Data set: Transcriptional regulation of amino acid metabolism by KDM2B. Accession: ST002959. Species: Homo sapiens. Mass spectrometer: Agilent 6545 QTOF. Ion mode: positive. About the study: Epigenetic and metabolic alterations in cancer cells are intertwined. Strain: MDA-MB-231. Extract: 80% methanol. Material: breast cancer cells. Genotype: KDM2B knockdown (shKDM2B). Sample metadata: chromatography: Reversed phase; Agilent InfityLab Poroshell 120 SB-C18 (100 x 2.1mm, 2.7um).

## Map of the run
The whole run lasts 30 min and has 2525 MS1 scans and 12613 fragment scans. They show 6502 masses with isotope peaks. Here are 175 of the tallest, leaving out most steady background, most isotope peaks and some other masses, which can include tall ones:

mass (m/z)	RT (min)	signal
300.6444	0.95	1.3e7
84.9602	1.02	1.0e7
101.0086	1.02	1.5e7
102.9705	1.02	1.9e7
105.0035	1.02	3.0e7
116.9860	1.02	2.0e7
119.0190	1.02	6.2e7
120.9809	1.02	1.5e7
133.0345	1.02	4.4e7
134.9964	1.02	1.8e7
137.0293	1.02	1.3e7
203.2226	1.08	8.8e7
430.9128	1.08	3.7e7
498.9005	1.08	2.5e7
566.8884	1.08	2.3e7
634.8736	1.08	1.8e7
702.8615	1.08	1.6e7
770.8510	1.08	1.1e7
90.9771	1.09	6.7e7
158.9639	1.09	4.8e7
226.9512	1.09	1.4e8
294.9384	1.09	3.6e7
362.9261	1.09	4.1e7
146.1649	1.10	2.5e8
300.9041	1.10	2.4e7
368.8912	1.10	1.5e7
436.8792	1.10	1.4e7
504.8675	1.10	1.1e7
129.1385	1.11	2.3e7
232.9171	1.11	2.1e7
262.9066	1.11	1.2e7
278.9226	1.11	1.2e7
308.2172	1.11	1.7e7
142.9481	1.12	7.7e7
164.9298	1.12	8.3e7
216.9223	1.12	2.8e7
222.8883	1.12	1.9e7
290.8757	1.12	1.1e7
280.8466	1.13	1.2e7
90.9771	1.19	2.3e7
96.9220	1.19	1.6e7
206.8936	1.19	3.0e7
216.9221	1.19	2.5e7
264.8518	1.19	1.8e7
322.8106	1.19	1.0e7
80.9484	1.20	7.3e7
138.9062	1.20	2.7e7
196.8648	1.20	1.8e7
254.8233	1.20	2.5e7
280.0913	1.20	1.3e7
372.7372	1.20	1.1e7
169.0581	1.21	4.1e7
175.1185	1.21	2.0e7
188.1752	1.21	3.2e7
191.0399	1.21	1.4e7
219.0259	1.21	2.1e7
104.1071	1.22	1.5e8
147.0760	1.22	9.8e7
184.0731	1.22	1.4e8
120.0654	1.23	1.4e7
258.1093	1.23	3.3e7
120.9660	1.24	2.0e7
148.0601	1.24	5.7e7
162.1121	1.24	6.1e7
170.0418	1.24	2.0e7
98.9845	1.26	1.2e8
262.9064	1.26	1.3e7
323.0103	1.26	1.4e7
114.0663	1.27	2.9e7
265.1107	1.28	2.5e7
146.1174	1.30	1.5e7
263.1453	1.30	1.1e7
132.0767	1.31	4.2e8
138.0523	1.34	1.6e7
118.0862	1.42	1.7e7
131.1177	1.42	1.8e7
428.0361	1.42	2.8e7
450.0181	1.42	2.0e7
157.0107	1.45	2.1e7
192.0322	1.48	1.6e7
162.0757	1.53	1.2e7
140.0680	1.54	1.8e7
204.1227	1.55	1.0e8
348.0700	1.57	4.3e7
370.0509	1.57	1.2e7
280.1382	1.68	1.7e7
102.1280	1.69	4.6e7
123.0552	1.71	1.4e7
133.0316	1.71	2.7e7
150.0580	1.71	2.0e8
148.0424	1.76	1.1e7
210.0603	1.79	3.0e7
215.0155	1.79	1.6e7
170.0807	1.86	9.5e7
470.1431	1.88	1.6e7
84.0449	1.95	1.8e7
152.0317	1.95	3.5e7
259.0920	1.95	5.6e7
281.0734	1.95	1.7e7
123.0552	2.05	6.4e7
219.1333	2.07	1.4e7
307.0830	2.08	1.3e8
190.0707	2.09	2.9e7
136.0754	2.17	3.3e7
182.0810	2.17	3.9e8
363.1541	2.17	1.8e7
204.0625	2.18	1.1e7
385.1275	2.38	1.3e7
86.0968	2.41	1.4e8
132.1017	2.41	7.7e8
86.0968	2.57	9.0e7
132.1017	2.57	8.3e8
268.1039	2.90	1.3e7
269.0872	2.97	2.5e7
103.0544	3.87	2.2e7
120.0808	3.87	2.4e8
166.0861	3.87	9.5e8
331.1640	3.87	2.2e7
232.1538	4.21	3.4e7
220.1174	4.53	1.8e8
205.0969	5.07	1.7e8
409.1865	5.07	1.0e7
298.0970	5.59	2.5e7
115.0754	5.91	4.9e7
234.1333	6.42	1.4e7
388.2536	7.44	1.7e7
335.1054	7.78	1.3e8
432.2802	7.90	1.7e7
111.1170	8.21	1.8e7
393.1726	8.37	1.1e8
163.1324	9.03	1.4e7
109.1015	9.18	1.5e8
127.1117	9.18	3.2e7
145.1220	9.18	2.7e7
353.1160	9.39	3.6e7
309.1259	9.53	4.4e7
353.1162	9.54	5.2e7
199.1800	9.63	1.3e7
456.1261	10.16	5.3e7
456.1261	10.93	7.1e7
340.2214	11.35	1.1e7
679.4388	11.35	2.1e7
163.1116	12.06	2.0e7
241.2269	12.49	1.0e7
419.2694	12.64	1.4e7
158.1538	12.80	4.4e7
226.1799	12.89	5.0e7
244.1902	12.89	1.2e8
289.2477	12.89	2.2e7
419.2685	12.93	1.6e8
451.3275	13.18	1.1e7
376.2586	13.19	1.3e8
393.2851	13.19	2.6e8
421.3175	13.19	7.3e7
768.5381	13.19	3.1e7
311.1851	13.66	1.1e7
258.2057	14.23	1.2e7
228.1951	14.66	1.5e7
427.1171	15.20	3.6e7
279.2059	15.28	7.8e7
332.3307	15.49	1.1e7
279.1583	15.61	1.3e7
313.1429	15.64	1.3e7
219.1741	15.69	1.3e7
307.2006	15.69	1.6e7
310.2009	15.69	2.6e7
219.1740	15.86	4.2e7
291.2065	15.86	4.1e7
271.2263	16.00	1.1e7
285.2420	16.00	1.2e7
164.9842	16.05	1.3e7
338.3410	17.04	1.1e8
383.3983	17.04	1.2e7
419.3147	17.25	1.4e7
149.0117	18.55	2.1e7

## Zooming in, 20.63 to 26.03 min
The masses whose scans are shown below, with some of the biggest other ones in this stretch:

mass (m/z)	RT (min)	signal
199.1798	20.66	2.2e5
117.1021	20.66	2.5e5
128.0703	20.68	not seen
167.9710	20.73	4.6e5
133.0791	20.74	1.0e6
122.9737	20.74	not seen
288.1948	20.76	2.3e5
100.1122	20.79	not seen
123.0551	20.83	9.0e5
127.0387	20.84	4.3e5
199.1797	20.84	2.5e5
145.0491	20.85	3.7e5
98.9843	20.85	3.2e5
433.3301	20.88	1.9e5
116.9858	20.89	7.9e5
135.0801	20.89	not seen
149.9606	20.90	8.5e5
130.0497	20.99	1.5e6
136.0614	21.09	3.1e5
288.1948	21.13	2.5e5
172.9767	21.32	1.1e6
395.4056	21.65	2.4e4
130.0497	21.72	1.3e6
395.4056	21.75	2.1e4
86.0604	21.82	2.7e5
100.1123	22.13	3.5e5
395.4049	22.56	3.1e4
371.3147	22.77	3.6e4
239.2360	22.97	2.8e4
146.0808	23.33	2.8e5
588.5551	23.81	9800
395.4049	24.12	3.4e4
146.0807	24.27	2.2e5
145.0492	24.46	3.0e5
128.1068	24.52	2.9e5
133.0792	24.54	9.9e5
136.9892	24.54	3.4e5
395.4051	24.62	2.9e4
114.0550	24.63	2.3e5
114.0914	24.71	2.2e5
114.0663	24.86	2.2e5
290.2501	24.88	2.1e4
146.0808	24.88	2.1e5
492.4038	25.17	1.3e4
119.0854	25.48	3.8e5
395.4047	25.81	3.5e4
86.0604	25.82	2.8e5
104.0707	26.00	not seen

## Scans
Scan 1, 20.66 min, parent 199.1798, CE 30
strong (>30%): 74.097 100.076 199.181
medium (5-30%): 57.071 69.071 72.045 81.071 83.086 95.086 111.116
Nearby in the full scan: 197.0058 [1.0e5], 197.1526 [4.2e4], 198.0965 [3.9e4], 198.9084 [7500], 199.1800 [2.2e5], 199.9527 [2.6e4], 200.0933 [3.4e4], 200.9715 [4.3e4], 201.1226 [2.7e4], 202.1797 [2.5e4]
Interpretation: Ion C11H23N2O+, likely [M+H]+ of C11H22N2O; structure open. (p = 0.93).
Ranked candidates for C11H22N2O [M+H]+: 0.20 3-cyclohexyl-1,1-diethylurea, CCN(CC)C(=O)NC1CCCCC1 | 0.80 other
Annotated peaks: 199.181 precursor | 111.116 C8H15+ loss of C3H8N2O | 100.076 C5H10NO+ loss of C6H13N | 95.086 C7H11+ | 83.086 C6H11+ | 81.071 C6H9+ | 74.097 C4H12N+ | 72.045 C3H6NO+ | 69.071 C5H9+ | 57.071 C4H9+

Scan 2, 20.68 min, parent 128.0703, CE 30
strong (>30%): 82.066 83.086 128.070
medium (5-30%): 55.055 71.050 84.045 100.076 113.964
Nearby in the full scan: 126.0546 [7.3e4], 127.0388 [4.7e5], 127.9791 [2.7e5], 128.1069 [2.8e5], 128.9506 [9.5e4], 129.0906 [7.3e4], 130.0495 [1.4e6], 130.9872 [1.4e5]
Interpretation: Composition C6H10NO2+; not identified further. (p = 1.00).
Annotated peaks: 128.070 precursor | 100.076 C5H10NO+ loss of CO | 84.045 C4H6NO+ loss of C2H4O | 82.066 C5H8N+ loss of CH2O2 | 55.055 C4H7+ loss of C2H3NO2

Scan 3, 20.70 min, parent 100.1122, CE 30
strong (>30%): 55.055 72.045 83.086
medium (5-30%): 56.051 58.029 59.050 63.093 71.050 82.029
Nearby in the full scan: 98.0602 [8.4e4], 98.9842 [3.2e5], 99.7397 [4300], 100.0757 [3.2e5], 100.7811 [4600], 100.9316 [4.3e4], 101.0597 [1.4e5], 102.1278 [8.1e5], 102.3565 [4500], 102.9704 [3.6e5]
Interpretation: Ion C6H14N+, likely [M+H]+ of C6H13N; structure open. (p = 0.96).
Ranked candidates for C6H13N [M+H]+: 0.43 Cyclohexylamine, NC1CCCCC1 | 0.57 other
Annotated peaks: 83.086 C6H11+ loss of NH3 | 56.051 C3H6N+ loss of C3H8 | 55.055 C4H7+ loss of C2H7N

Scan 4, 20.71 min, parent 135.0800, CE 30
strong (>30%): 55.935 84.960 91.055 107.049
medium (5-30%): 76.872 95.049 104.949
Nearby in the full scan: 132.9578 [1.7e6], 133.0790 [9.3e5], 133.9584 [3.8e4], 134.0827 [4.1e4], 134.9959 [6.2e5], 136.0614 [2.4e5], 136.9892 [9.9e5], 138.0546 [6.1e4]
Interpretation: Composition C9H11O+; not identified further. (p = 1.00).
Annotated peaks: 107.049 C7H7O+ loss of C2H4 | 95.049 C6H7O+ loss of C3H4 | 91.055 C7H7+ loss of C2H4O

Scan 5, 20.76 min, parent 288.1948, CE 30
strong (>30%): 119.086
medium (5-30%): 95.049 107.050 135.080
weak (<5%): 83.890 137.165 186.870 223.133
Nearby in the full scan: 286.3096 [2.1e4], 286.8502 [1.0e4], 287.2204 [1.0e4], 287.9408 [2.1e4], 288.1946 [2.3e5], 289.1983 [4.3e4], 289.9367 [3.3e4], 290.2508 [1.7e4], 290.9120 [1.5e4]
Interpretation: Ion C18H26NO2+, likely [M+NH4]+ of C18H22O2; structure open. (p = 0.97).
Ranked candidates for C18H22O2 [M+NH4]+: 0.10 Dicumyl peroxide, CC(C)(OOC(C)(C)c1ccccc1)c1ccccc1 | 0.90 other
Annotated peaks: 135.080 C9H11O+ | 119.086 C9H11+ | 107.050 C7H7O+ | 95.049 C6H7O+

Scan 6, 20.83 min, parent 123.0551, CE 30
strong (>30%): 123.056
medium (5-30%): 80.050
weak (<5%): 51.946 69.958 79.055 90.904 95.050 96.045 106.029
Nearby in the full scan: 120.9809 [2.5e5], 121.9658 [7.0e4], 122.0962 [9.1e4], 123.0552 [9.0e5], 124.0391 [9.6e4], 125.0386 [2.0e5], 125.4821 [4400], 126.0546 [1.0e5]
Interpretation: Tentatively Nicotinamide, NC(=O)c1cccnc1 (C6H6N2O, [M+H]+). (p = 0.53). Likely class: Pyridines and derivatives.
Ranked candidates for C6H6N2O [M+H]+: 0.53 Nicotinamide, NC(=O)c1cccnc1 | 0.05 Isonicotinamide, NC(=O)c1ccncc1 | 0.42 other
Annotated peaks: 123.056 precursor | 106.029 C6H4NO+ loss of NH3 | 96.045 C5H6NO+ loss of HCN | 80.050 C5H6N+ loss of HNCO

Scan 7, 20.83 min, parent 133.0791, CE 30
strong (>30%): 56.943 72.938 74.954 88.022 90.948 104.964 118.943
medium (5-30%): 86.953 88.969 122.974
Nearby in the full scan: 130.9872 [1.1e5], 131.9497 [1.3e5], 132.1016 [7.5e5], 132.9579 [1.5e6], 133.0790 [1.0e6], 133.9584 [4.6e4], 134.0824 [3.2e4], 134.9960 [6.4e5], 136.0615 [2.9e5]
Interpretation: Likely inorganic or metal-containing ion. (p = 0.80) The spectrum may be mixed.

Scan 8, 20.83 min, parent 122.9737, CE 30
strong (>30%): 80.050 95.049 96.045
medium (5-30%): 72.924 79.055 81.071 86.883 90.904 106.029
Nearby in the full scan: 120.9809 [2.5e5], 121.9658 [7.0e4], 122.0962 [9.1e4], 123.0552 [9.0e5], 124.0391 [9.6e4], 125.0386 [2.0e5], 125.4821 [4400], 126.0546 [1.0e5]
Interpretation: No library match. No confident formula.

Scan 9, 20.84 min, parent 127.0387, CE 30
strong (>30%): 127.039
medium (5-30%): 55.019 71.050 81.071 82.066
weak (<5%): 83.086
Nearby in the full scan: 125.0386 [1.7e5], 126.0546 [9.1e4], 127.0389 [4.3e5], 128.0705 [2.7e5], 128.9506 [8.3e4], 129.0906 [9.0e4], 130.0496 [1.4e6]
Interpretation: Tentative composition C6H7O3+.

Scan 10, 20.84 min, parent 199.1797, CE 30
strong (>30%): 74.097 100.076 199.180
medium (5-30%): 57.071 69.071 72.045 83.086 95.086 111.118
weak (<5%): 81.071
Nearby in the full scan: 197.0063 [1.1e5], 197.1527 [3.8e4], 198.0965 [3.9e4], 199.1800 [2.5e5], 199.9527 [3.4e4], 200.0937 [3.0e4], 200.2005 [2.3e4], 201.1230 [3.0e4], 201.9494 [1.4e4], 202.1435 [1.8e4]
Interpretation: Ion C11H23N2O+, likely [M+H]+ of C11H22N2O; structure open. (p = 0.96).
Ranked candidates for C11H22N2O [M+H]+: 0.27 3-cyclohexyl-1,1-diethylurea, CCN(CC)C(=O)NC1CCCCC1 | 0.73 other
Annotated peaks: 199.180 precursor | 111.118 C8H15+ loss of C3H8N2O | 100.076 C5H10NO+ loss of C6H13N | 95.086 C7H11+ | 83.086 C6H11+ | 81.071 C6H9+ | 74.097 C4H12N+ | 72.045 C3H6NO+ | 69.071 C5H9+ | 57.071 C4H9+

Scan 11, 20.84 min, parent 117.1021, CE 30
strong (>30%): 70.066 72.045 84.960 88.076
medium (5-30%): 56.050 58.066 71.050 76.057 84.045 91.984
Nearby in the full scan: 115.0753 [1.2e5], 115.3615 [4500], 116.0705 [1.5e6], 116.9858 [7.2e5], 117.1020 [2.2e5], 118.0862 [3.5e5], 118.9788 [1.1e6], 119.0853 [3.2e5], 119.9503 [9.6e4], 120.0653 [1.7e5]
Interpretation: Ion C5H13N2O+, likely [M+H]+ of C5H12N2O; structure open. (p = 0.90) The spectrum may be mixed.
Ranked candidates for C5H12N2O [M+H]+: 0.56 Tetramethylurea, CN(C)C(=O)N(C)C | 0.44 other
Annotated peaks: 88.076 C4H10NO+ loss of CH3N | 72.045 C3H6NO+ loss of C2H7N | 71.050 C4H7O+ loss of CH6N2 | 70.066 C4H8N+ loss of CH5NO | 58.066 C3H8N+ loss of C2H5NO | 56.050 C3H6N+ loss of C2H7NO

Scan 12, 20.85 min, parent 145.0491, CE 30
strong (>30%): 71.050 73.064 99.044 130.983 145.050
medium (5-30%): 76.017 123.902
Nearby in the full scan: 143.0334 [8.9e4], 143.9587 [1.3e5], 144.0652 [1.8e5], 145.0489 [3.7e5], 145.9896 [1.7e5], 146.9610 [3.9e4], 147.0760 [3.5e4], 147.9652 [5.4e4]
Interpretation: Composition C6H9O4+; not identified further. May be an in-source fragment. (p = 1.00).
Annotated peaks: 145.050 precursor | 99.044 C5H7O2+ loss of CH2O2 | 71.050 C4H7O+ loss of C2H2O3

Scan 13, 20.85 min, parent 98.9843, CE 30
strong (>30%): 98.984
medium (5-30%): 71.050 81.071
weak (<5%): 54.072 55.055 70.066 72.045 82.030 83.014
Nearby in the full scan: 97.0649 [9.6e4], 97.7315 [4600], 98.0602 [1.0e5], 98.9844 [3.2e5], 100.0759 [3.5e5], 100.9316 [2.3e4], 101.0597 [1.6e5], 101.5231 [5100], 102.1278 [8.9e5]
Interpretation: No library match. No confident formula.

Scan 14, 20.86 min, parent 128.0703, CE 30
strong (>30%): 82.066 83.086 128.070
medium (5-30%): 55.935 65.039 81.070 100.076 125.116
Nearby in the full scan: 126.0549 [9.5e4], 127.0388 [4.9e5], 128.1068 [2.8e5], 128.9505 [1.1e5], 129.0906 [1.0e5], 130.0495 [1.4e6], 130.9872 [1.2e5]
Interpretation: Tentative composition C6H10NO2+. (p = 0.87). Likely class: Carboxylic acids and derivatives.
Ranked candidates for C6H9NO2 [M+H]+: 0.20 4-methyl-2-oxa-5-azabicyclo[2.2.1]heptan-3-one, CC12CC(CN1)OC2=O | 0.12 3-hydroxy-4-methyl-3,4-dihydro-2H-pyrrole-5-carbaldehyde, CC1C(C=O)=NCC1O | 0.08 2-aminohexa-2,5-dienoic acid, C=CCC=C(N)C(=O)O | 0.60 other
Annotated peaks: 128.070 precursor | 100.076 C5H10NO+ loss of CO | 82.066 C5H8N+ loss of CH2O2 | 65.039 C5H5+ loss of CH5NO2

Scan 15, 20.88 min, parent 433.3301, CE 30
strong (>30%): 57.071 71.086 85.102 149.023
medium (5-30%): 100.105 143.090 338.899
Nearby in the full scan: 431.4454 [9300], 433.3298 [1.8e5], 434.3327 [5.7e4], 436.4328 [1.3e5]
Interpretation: Tentative composition C27H45O4+. The call may need more than this one scan. (p = 0.75).
Annotated peaks: 149.023 C8H5O3+ | 85.102 C6H13+ | 71.086 C5H11+ | 57.071 C4H9+

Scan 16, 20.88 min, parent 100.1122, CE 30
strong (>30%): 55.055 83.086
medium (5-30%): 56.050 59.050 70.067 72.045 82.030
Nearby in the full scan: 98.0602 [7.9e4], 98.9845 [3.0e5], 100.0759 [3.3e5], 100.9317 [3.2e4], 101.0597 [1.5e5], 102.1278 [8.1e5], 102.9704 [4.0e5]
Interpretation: Ion C6H14N+, likely [M+H]+ of C6H13N; structure open. (p = 0.95). Likely class: Organonitrogen compounds.
Ranked candidates for C6H13N [M+H]+: 0.40 Cyclohexylamine, NC1CCCCC1 | 0.60 other
Annotated peaks: 83.086 C6H11+ loss of NH3 | 56.050 C3H6N+ loss of C3H8 | 55.055 C4H7+ loss of C2H7N

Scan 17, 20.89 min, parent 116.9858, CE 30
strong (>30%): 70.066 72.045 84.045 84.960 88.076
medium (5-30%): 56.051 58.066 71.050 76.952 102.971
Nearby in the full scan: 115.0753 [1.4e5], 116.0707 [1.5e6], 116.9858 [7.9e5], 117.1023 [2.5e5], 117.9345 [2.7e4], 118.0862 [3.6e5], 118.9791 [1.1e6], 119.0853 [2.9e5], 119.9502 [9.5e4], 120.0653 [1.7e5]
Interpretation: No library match. No confident formula. Mass differences fit CH4O to 84.960.

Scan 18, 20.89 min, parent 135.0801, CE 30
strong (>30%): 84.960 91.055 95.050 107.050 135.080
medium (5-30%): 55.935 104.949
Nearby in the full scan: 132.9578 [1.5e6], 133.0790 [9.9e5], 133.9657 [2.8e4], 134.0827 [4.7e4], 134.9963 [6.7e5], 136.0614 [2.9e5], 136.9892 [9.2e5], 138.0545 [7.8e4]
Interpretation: Composition C9H11O+; not identified further. (p = 1.00).
Annotated peaks: 135.080 precursor | 107.050 C7H7O+ loss of C2H4 | 95.050 C6H7O+ loss of C3H4 | 91.055 C7H7+ loss of C2H4O

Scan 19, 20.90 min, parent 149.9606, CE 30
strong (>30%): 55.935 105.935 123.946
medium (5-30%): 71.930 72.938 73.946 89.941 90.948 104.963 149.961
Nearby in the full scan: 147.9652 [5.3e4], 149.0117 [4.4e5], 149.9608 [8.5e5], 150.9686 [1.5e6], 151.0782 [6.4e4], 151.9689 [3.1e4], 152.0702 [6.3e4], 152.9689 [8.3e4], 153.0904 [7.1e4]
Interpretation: Likely inorganic or metal-containing ion. (p = 0.80)

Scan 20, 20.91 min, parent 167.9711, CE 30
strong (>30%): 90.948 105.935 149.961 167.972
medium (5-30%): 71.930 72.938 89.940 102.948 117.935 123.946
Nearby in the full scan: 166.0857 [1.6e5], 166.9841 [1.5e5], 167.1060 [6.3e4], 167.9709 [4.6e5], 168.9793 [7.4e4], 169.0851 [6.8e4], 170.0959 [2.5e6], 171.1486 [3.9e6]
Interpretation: Likely inorganic or metal-containing ion. (p = 0.80)

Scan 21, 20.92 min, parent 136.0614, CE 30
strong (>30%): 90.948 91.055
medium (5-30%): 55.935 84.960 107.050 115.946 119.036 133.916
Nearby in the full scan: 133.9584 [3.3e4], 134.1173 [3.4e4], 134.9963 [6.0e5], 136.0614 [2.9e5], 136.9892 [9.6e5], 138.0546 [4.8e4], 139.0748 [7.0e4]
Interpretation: Tentative composition C5H6N5+. May be an in-source fragment.

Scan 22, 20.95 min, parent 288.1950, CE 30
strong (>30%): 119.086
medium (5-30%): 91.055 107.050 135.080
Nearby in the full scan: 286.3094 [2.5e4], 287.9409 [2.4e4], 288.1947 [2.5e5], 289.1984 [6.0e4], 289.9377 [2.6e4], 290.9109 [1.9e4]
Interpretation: Ion C18H26NO2+, likely [M+NH4]+ of C18H22O2; structure open. (p = 0.98).
Ranked candidates for C18H22O2 [M+NH4]+: 0.10 Dicumyl peroxide, CC(C)(OOC(C)(C)c1ccccc1)c1ccccc1 | 0.90 other
Annotated peaks: 119.086 C9H11+ | 107.050 C7H7O+ | 91.055 C7H7+

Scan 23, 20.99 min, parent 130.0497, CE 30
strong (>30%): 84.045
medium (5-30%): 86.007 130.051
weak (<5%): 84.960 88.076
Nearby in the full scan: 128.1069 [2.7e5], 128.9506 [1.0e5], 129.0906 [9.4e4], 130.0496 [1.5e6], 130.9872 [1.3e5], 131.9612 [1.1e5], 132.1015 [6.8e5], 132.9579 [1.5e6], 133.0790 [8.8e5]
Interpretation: Composition C5H8NO3+; not identified further. (p = 0.99).
Annotated peaks: 130.051 precursor | 84.045 C4H6NO+ loss of CH2O2

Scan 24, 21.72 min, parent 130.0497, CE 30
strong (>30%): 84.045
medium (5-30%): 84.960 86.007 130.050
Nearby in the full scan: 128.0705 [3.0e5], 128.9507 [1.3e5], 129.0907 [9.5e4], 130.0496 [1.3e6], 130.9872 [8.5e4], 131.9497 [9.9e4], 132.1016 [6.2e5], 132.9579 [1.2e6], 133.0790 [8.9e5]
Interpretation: Composition C5H8NO3+; not identified further. (p = 0.99).
Annotated peaks: 130.050 precursor | 84.045 C4H6NO+ loss of CH2O2

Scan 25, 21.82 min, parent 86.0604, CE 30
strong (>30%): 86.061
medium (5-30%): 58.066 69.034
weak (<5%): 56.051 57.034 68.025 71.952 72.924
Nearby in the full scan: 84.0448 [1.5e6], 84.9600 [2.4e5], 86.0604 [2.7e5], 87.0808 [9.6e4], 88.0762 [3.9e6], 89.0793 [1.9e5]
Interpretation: Ion C4H8NO+, likely [M+H]+ of C4H7NO; structure open. (p = 0.77).
Ranked candidates for C4H7NO [M+H]+: 0.14 Methacrylamide, C=C(C)C(N)=O | 0.04 2-methylazetidin-3-one, CC1NCC1=O | 0.04 crotonoamide, CC=CC(N)=O | 0.04 2-(aminomethyl)prop-2-enal, C=C(C=O)CN | 0.04 2-aminocyclopropane-1-carbaldehyde, NC1CC1C=O | 0.70 other
Annotated peaks: 86.061 precursor | 69.034 C4H5O+ loss of NH3 | 58.066 C3H8N+ loss of CO | 57.034 C3H5O+ loss of CH3N | 56.051 C3H6N+ loss of CH2O

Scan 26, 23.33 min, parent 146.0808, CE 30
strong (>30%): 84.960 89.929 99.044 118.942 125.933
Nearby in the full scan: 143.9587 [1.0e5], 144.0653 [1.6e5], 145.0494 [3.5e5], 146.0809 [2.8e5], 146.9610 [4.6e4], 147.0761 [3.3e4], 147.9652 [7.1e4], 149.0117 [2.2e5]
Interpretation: Tentative composition C6H12NO3+. Much of the strong signal is not assigned to this ion.

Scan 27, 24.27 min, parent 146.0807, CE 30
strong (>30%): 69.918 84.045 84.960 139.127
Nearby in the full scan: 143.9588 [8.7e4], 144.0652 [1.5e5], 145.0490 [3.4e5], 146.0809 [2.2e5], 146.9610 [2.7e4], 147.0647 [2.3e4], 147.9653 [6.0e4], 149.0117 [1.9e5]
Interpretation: Ion C6H12NO3+, likely [M+H]+ of C6H11NO3; structure open. Much of the strong signal is not assigned to this ion.

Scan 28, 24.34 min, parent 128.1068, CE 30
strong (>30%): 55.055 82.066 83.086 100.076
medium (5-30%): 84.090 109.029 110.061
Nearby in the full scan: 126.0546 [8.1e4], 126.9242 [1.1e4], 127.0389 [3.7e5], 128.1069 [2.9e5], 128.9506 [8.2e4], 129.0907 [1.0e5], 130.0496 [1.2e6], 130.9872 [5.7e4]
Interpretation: Composition C7H14NO+; not identified further. (p = 1.00).
Ranked candidates for C7H13NO [M+H]+: 0.21 N-Cyclohexylformamide, O=CNC1CCCCC1 | 0.79 other
Annotated peaks: 100.076 C5H10NO+ loss of C2H4 | 83.086 C6H11+ loss of CH3NO | 82.066 C5H8N+ loss of C2H6O | 55.055 C4H7+ loss of C3H7NO

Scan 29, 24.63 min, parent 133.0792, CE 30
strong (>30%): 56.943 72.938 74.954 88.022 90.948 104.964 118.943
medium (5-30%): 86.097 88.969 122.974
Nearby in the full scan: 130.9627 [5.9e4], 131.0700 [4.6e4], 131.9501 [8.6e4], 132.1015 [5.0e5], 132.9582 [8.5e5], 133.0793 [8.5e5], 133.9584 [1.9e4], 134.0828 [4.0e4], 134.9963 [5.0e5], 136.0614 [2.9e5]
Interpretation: Likely inorganic or metal-containing ion. (p = 0.80) The spectrum may be mixed.

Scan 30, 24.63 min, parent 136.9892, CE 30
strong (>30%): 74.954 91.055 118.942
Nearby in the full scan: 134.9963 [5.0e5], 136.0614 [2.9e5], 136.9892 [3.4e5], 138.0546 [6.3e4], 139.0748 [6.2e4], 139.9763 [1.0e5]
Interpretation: Likely inorganic or metal-containing ion. A better scan would help confirm this. (p = 0.78)

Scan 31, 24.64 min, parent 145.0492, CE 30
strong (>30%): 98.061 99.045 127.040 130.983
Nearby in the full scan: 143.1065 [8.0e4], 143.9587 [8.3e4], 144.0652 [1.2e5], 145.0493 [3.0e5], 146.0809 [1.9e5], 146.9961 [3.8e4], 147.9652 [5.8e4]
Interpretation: Composition C6H9O4+; not identified further.

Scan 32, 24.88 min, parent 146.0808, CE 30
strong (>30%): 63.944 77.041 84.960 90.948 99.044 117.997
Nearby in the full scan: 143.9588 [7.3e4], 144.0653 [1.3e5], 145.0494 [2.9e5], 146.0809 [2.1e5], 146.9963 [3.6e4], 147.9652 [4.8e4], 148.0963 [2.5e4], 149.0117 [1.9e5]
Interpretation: Tentative composition C6H12NO3+. Much of the strong signal is not assigned to this ion.

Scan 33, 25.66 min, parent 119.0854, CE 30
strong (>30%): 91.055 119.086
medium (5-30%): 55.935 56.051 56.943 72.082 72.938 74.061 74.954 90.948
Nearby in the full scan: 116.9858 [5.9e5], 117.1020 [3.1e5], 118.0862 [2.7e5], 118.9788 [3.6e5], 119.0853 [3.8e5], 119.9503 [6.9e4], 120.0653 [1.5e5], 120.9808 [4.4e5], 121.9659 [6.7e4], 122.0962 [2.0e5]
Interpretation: Composition C9H11+; not identified further. May be an in-source fragment. (p = 0.98).
Annotated peaks: 119.086 precursor | 91.055 C7H7+ loss of C2H4

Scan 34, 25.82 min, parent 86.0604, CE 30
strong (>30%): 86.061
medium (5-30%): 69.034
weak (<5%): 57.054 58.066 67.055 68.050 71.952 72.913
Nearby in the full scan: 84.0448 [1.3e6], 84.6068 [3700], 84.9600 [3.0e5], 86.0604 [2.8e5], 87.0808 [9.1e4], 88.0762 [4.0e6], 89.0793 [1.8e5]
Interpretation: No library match. No confident formula. Mass differences fit NH3 to 69.034, H2O to 68.050, CO to 58.066. Fragments with one fitting formula: 69.034 C4H5O+.

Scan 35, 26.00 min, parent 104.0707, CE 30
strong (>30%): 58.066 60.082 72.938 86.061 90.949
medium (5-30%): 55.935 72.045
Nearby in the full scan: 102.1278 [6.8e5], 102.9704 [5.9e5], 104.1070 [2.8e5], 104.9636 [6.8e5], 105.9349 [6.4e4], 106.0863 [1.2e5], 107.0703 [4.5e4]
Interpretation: Ion C4H10NO2+, likely [M+H]+ of C4H9NO2; structure open. (p = 0.75).
Annotated peaks: 86.061 C4H8NO+ loss of H2O | 72.045 C3H6NO+ loss of CH4O | 60.082 C3H10N+ loss of CO2 | 58.066 C3H8N+ loss of CH2O2

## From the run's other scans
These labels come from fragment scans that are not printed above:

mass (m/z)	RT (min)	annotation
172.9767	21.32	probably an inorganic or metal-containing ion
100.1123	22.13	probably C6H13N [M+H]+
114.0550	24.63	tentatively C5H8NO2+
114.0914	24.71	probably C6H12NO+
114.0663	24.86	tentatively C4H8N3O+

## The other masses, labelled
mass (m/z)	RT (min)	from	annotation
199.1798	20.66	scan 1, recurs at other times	probably C11H22N2O [M+H]+ (perhaps background, or a peak's tail)
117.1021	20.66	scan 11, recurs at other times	probably C5H12N2O [M+H]+ (the spectrum may be mixed) (perhaps background, or a peak's tail)
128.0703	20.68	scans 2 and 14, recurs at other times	C6H10NO2+ (not in the survey scan, so doubtful) (perhaps background, or a peak's tail)
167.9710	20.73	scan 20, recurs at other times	probably an inorganic or metal-containing ion (perhaps background, or a peak's tail)
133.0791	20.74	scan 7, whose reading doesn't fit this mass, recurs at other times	unlabelled (perhaps background, or a peak's tail)
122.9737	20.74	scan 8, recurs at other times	unlabelled (perhaps background, or a peak's tail)
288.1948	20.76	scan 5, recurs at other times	probably C18H22O2 [M+NH4]+ (perhaps background, or a peak's tail)
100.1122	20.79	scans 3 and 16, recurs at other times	probably C6H13N [M+H]+ (not in the survey scan, so doubtful) (perhaps background, or a peak's tail)
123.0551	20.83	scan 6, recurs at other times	tentatively Nicotinamide, C6H6N2O [M+H]+ (perhaps background, or a peak's tail)
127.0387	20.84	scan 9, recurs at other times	tentatively C6H7O3+ (perhaps background, or a peak's tail)
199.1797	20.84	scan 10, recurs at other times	probably C11H22N2O [M+H]+ (perhaps background, or a peak's tail)
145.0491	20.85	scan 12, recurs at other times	C6H9O4+ (perhaps background, or a peak's tail)
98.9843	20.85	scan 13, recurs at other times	unlabelled (perhaps background, or a peak's tail)
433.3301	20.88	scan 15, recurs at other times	tentatively C27H45O4+ (perhaps background, or a peak's tail)
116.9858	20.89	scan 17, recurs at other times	unlabelled (perhaps background, or a peak's tail)
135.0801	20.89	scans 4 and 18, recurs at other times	C9H11O+ (not in the survey scan, so doubtful) (perhaps background, or a peak's tail)
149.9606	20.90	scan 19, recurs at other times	probably an inorganic or metal-containing ion (perhaps background, or a peak's tail)
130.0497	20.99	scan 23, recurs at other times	C5H8NO3+ (perhaps background, or a peak's tail)
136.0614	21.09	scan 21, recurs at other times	tentatively C5H6N5+ (perhaps background, or a peak's tail)
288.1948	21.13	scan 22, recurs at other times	probably C18H22O2 [M+NH4]+ (perhaps background, or a peak's tail)
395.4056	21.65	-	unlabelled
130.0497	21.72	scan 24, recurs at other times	C5H8NO3+ (perhaps background, or a peak's tail)
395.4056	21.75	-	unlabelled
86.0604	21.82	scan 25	probably C4H7NO [M+H]+
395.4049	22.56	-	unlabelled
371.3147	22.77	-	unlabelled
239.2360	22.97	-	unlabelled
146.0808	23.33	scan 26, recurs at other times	tentatively C6H12NO3+ (the spectrum may be mixed) (perhaps background, or a peak's tail)
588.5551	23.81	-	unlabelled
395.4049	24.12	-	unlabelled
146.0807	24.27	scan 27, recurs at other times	probably C6H11NO3 [M+H]+ (the spectrum may be mixed) (perhaps background, or a peak's tail)
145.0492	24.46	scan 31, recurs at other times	probably C6H9O4+ (perhaps background, or a peak's tail)
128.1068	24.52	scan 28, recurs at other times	C7H14NO+ (perhaps background, or a peak's tail)
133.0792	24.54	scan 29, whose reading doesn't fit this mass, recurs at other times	unlabelled (perhaps background, or a peak's tail)
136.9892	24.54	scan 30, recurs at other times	probably an inorganic or metal-containing ion (perhaps background, or a peak's tail)
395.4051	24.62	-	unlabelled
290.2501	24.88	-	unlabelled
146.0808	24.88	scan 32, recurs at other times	tentatively C6H12NO3+ (the spectrum may be mixed) (perhaps background, or a peak's tail)
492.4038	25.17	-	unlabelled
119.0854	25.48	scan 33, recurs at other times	probably C9H11+ (perhaps background, or a peak's tail)
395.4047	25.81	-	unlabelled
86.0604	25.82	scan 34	unlabelled
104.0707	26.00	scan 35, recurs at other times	probably C4H9NO2 [M+H]+ (not in the survey scan, so doubtful) (perhaps background, or a peak's tail)